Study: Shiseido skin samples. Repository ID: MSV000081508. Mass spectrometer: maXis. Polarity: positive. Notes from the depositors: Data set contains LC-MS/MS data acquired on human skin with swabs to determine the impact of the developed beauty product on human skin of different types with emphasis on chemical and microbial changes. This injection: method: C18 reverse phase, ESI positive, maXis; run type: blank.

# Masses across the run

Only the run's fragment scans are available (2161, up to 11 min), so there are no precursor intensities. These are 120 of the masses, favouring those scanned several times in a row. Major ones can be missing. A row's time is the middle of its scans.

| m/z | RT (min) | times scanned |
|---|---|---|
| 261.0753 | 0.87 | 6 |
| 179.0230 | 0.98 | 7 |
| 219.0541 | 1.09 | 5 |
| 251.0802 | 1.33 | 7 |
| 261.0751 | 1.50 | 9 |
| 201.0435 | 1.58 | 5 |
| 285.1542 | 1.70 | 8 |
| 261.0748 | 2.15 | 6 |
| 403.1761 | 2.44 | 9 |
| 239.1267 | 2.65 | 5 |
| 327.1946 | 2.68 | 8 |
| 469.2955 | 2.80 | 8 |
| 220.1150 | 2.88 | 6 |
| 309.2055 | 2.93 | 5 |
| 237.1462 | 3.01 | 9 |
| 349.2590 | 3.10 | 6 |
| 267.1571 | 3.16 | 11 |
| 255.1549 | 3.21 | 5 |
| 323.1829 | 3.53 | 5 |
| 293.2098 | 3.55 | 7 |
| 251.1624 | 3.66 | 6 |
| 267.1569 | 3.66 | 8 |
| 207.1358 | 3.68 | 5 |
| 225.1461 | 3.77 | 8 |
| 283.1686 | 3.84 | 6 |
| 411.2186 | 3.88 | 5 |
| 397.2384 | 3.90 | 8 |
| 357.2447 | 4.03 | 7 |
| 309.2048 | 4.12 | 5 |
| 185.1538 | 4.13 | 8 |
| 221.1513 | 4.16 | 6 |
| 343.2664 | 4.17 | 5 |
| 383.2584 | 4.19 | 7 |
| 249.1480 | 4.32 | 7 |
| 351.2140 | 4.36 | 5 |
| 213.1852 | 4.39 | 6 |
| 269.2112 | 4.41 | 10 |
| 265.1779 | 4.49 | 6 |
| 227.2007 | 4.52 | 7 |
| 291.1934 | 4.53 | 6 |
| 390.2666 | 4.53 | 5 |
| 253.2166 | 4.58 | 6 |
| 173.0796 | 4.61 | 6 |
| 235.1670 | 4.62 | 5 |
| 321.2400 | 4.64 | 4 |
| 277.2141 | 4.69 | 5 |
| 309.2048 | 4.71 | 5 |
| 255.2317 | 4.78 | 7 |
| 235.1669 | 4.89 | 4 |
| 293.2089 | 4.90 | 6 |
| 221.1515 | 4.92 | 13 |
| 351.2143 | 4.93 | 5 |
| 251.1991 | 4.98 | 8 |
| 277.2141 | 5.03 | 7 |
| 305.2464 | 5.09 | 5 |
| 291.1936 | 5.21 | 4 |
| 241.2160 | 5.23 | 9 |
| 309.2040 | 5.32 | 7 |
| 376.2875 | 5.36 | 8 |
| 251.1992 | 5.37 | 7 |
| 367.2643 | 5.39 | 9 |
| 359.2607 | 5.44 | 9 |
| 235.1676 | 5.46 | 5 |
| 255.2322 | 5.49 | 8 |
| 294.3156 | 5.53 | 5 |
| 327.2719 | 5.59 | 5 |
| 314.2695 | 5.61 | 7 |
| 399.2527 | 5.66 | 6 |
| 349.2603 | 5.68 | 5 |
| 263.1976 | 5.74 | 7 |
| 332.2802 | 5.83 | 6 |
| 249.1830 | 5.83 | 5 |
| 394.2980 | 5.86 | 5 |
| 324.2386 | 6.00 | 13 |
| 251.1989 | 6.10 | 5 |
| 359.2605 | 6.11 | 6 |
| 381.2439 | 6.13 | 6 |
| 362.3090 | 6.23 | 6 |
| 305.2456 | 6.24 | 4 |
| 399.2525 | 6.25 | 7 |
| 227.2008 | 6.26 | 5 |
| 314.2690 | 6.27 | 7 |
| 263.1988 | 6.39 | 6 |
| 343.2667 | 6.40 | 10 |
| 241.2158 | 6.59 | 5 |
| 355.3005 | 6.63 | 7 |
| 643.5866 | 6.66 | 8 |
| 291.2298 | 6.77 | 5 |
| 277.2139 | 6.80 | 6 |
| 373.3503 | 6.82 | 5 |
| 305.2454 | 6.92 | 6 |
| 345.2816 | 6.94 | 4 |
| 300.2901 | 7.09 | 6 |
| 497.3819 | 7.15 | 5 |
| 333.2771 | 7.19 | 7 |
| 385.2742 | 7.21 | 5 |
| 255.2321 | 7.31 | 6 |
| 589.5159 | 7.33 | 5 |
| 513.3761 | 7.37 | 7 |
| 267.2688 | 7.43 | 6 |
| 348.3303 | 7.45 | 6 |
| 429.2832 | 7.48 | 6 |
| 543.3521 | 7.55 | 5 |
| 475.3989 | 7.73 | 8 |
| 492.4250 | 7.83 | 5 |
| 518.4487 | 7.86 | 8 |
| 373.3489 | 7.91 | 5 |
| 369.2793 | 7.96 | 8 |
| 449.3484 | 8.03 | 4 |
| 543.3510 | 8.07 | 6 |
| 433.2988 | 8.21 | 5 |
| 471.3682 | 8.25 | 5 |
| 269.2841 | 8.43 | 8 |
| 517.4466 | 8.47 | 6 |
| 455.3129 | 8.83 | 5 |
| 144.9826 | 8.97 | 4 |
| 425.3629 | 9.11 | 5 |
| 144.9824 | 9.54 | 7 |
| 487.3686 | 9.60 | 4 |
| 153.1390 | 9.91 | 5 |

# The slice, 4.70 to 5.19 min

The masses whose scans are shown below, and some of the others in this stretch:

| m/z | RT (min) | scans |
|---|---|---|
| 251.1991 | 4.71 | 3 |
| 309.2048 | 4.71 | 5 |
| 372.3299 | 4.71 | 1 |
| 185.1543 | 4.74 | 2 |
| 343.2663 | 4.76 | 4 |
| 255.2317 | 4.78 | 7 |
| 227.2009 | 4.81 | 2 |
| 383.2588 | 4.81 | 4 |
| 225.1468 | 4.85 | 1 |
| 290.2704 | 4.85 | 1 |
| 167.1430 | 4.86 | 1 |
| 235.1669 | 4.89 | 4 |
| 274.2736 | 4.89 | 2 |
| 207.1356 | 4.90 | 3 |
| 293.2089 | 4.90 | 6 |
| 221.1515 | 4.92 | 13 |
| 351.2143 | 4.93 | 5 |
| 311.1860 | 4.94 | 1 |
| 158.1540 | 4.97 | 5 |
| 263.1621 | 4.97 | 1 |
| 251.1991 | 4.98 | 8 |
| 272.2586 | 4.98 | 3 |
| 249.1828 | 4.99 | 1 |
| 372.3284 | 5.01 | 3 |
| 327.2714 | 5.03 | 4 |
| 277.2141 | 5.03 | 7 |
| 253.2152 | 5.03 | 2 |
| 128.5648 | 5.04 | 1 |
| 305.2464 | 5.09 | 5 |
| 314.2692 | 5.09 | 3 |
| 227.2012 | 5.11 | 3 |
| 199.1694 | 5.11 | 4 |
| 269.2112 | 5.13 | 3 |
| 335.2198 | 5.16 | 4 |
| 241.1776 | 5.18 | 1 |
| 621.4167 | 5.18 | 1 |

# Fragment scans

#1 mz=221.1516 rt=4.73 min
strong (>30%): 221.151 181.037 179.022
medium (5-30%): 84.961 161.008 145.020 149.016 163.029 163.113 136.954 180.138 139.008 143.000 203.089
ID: Best ion formula, uncertain: C14H21O2+. Possibly formed in the source. Much of the strong signal is not assigned to this ion.

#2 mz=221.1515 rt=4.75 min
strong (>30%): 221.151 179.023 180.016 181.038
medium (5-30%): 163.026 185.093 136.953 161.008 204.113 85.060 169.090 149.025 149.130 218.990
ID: Best ion formula, uncertain: C14H21O2+. Possibly formed in the source. Much of the strong signal is not assigned to this ion.

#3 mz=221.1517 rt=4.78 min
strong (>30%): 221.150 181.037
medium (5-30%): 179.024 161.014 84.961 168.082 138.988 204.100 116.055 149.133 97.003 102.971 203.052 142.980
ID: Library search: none. No confident formula. Fragments with one fitting formula: 149.133 C11H17+.

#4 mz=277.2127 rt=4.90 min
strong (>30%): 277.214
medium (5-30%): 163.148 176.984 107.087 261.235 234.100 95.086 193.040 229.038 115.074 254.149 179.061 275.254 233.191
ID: Best ion formula, uncertain: C16H30NaO2+. Another ion of the same compound would help confirm this.

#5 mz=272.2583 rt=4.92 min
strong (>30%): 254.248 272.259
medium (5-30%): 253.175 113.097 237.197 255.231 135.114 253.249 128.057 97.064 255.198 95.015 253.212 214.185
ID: The ion is C16H34NO2+.
Fragment ions:
- 97.064 = C6H9O+
- 113.097 = C7H13O+ loss of C9H21NO
- 254.248 = C16H32NO+ loss of H2O
- 255.231 = C16H31O2+ loss of NH3
- 272.259 = C16H34NO2+ precursor

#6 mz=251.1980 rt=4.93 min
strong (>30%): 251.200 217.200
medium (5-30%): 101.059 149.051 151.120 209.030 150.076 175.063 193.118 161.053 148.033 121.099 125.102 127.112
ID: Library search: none. No confident formula.

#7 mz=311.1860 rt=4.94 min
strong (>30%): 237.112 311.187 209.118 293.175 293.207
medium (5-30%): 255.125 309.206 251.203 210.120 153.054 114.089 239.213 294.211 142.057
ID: Best ion formula, uncertain: C17H27O5+.
Fragment ions:
- 153.054 = C8H9O3+ loss of C9H18O2
- 209.118 = C12H17O3+ loss of C5H10O2
- 237.112 = C13H17O4+ loss of C4H10O
- 255.125 = C13H19O5+ loss of C4H8
- 293.175 = C17H25O4+ loss of H2O
- 311.187 = C17H27O5+ precursor

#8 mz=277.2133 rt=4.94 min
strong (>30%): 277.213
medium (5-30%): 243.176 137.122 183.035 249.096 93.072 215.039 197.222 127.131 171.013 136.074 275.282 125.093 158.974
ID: The ion is C16H30NaO2+. Another ion of the same compound would help confirm this.

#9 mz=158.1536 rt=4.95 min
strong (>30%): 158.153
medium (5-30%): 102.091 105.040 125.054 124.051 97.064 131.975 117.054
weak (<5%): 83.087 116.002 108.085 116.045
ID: Best ion formula, uncertain: C9H20NO+.

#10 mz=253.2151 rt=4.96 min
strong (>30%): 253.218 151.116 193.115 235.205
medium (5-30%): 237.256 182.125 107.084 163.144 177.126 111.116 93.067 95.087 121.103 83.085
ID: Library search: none. No confident formula. Precursor loses H2O to 235.205. Fragments with one fitting formula: 121.103 C9H13+, 111.116 C8H15+, 95.087 C7H11+, 83.085 C6H11+.

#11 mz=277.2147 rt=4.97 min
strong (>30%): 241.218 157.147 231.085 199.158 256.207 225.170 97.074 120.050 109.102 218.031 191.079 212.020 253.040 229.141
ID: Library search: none. No confident formula. Fragments with one fitting formula: 109.102 C8H13+.

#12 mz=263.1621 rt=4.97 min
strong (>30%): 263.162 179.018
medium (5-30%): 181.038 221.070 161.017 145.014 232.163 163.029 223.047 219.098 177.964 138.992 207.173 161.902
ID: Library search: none. No confident formula.

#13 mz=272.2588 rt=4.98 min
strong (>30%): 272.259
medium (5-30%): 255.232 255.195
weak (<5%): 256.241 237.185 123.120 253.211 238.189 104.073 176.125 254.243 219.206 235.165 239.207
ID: The ion is C16H34NO2+.

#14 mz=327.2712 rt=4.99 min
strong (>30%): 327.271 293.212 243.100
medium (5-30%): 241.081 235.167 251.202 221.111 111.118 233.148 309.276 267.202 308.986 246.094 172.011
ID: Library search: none. No confident formula. Fragments with one fitting formula: 111.118 C8H15+.

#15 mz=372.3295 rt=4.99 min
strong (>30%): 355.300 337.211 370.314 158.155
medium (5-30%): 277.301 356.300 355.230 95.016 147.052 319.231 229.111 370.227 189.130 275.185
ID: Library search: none. No confident formula. Precursor loses NH3 to 355.300.

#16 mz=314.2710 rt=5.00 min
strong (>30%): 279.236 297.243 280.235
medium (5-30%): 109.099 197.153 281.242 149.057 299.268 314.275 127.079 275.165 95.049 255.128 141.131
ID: Best ion formula, uncertain: C18H36NO3+. A better scan would help confirm this.

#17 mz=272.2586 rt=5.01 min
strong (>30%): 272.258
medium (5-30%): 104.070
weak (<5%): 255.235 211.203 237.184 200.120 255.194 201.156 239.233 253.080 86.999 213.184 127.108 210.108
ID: Best ion formula, uncertain: C16H34NO2+.

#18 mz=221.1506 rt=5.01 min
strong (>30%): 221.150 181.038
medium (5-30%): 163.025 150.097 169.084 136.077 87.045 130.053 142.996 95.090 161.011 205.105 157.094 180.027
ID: The ion is C12H22NaO2+. Another ion of the same compound would help confirm this. Much of the strong signal is not assigned to this ion.

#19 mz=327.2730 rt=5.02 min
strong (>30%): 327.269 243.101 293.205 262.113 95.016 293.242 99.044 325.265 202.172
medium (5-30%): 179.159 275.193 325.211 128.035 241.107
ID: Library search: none. No confident formula.

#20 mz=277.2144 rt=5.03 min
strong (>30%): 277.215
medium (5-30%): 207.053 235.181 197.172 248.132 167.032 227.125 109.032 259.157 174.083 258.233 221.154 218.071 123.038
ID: Best ion formula, uncertain: C16H30NaO2+. Another ion of the same compound would help confirm this.

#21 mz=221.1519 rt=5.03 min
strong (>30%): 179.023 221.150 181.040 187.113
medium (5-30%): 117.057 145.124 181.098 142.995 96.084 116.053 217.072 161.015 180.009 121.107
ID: The ion is C12H22NaO2+. Another ion of the same compound would help confirm this. Much of the strong signal is not assigned to this ion.

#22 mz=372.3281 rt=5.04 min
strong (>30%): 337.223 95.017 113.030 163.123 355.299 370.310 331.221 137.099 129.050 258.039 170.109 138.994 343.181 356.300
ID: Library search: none. No confident formula. Precursor loses NH3 to 355.299.

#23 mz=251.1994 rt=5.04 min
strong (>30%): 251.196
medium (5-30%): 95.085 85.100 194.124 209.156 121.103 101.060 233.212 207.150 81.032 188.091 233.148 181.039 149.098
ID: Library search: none. No confident formula. Fragments with one fitting formula: 121.103 C9H13+, 85.100 C6H13+.

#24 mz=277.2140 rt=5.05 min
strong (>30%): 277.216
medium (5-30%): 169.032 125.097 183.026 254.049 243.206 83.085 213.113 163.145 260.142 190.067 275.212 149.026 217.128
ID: Best ion formula, uncertain: C16H30NaO2+. Another ion of the same compound would help confirm this.

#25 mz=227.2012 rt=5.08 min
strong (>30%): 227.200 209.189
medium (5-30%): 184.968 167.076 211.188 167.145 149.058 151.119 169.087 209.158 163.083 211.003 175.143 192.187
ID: Best ion formula, uncertain: C14H27O2+. Much of the strong signal is not assigned to this ion.

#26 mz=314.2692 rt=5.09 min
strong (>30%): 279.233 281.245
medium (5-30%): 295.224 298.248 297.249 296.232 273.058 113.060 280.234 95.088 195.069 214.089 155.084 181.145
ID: Best ion formula, uncertain: C18H36NO3+.
Fragment ions:
- 95.088 = C7H11+
- 113.060 = C6H9O2+
- 279.233 = C18H31O2+ loss of H2O + NH3
Structure candidates for C18H32O3 [M+NH4]+, most likely first:
- 0.13 3-oxo-2-pentyl-cyclopentaneoctanoic acid, CCCCCC1C(=O)CCC1CCCCCCCC(=O)O
- 0.03 6-(2-hexyl-6-oxocyclohexyl)hexanoic acid, CCCCCCC1CCCC(=O)C1CCCCCC(=O)O
- 0.84 none of these

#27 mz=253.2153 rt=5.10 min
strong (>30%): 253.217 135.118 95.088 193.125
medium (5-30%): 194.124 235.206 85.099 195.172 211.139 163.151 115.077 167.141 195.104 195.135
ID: Best ion formula, uncertain: C16H29O2+.

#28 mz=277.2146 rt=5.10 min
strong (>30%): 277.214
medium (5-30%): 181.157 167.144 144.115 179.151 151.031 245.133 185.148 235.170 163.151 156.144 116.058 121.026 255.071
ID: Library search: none. Tentative formulas, best first: C18H29O2+ 0.22.

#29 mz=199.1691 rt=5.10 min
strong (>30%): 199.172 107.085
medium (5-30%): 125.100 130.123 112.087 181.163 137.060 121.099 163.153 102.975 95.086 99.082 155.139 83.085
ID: Ion C12H23O2+, likely [M+H]+ of C12H22O2; structure open.

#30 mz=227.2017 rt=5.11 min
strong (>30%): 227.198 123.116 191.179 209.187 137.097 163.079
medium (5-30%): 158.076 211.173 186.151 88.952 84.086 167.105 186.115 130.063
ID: Best ion formula, uncertain: C14H27O2+. Much of the strong signal is not assigned to this ion.

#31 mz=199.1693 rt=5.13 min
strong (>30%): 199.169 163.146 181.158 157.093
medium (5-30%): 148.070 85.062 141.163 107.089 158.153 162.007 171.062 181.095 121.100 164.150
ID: The ion is C12H23O2+.

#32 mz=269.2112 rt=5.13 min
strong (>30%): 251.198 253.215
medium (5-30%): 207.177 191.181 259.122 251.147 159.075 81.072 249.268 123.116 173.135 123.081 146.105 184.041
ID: Best ion formula, uncertain: C16H29O3+.

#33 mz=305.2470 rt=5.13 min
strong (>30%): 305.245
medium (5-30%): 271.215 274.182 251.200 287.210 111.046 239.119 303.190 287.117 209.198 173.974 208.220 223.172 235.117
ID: Best ion formula, uncertain: C20H33O2+.

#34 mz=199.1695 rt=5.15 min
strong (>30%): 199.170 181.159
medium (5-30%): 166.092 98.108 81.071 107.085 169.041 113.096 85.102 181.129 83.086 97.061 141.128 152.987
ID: Ion C12H23O2+, likely [M+H]+ of C12H22O2; structure open.
Fragment ions:
- 81.071 = C6H9+ loss of C6H14O2
- 83.086 = C6H11+ loss of C6H12O2
- 85.102 = C6H13+ loss of C6H10O2
- 107.085 = C8H11+
- 113.096 = C7H13O+ loss of C5H10O
- 141.128 = C9H17O+ loss of C3H6O
- 181.159 = C12H21O+ loss of H2O
- 199.170 = C12H23O2+ precursor
Structure candidates for C12H22O2 [M+H]+, most likely first:
- 0.11 5-Dodecanolide, CCCCCCCC1CCCC(=O)O1
- 0.09 7-Hexyloxepan-2-one, CCCCCCC1CCCCC(=O)O1
- 0.80 none of these

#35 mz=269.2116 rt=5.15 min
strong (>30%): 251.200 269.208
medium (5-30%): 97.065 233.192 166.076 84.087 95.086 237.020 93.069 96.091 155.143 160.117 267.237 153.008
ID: Best ion formula, uncertain: C16H29O3+.
Fragment ions:
- 93.069 = C7H9+ loss of C9H20O3
- 95.086 = C7H11+ loss of C9H18O3
- 97.065 = C6H9O+ loss of C10H20O2
- 155.143 = C10H19O+ loss of C6H10O2
- 233.192 = C16H25O+ loss of 2 H2O
- 251.200 = C16H27O2+ loss of H2O

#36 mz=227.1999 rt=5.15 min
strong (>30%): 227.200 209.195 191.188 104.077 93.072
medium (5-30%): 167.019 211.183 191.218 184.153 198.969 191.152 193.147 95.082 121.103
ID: Best ion formula, uncertain: C14H27O2+. A better scan would help confirm this. Much of the strong signal is not assigned to this ion.

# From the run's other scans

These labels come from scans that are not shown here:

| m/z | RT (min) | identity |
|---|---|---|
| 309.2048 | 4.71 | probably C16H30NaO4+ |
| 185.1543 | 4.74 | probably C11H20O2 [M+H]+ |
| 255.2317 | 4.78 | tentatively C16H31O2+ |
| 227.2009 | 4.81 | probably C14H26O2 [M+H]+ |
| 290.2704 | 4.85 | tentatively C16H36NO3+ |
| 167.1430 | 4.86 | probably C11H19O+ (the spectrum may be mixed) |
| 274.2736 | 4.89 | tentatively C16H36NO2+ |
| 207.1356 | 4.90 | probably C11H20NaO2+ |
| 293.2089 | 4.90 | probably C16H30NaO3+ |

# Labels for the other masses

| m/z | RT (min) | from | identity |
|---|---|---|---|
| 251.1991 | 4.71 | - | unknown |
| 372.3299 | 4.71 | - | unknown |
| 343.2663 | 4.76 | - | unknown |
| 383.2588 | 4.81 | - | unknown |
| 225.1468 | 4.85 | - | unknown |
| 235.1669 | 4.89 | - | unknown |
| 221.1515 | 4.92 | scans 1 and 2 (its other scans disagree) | tentatively C14H21O2+ (the spectrum may be mixed) |
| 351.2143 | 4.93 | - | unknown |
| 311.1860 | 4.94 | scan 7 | tentatively C17H27O5+ |
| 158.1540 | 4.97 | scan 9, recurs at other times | tentatively C9H20NO+ (perhaps background, or a peak's tail) |
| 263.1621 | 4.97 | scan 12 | unknown |
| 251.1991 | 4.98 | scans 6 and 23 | unknown |
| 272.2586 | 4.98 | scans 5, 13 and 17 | C16H34NO2+ |
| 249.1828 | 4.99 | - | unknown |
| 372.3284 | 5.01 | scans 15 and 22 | unknown |
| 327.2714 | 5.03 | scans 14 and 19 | unknown |
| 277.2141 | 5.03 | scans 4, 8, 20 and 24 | tentatively C16H30NaO2+ |
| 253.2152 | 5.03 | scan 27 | tentatively C16H29O2+ |
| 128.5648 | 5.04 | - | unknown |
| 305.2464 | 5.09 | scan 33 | tentatively C20H33O2+ |
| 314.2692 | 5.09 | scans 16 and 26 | tentatively C18H36NO3+ |
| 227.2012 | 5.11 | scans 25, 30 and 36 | tentatively C14H27O2+ (the spectrum may be mixed) |
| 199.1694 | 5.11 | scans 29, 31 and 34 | probably C12H22O2 [M+H]+ |
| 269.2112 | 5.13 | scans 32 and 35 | tentatively C16H29O3+ |
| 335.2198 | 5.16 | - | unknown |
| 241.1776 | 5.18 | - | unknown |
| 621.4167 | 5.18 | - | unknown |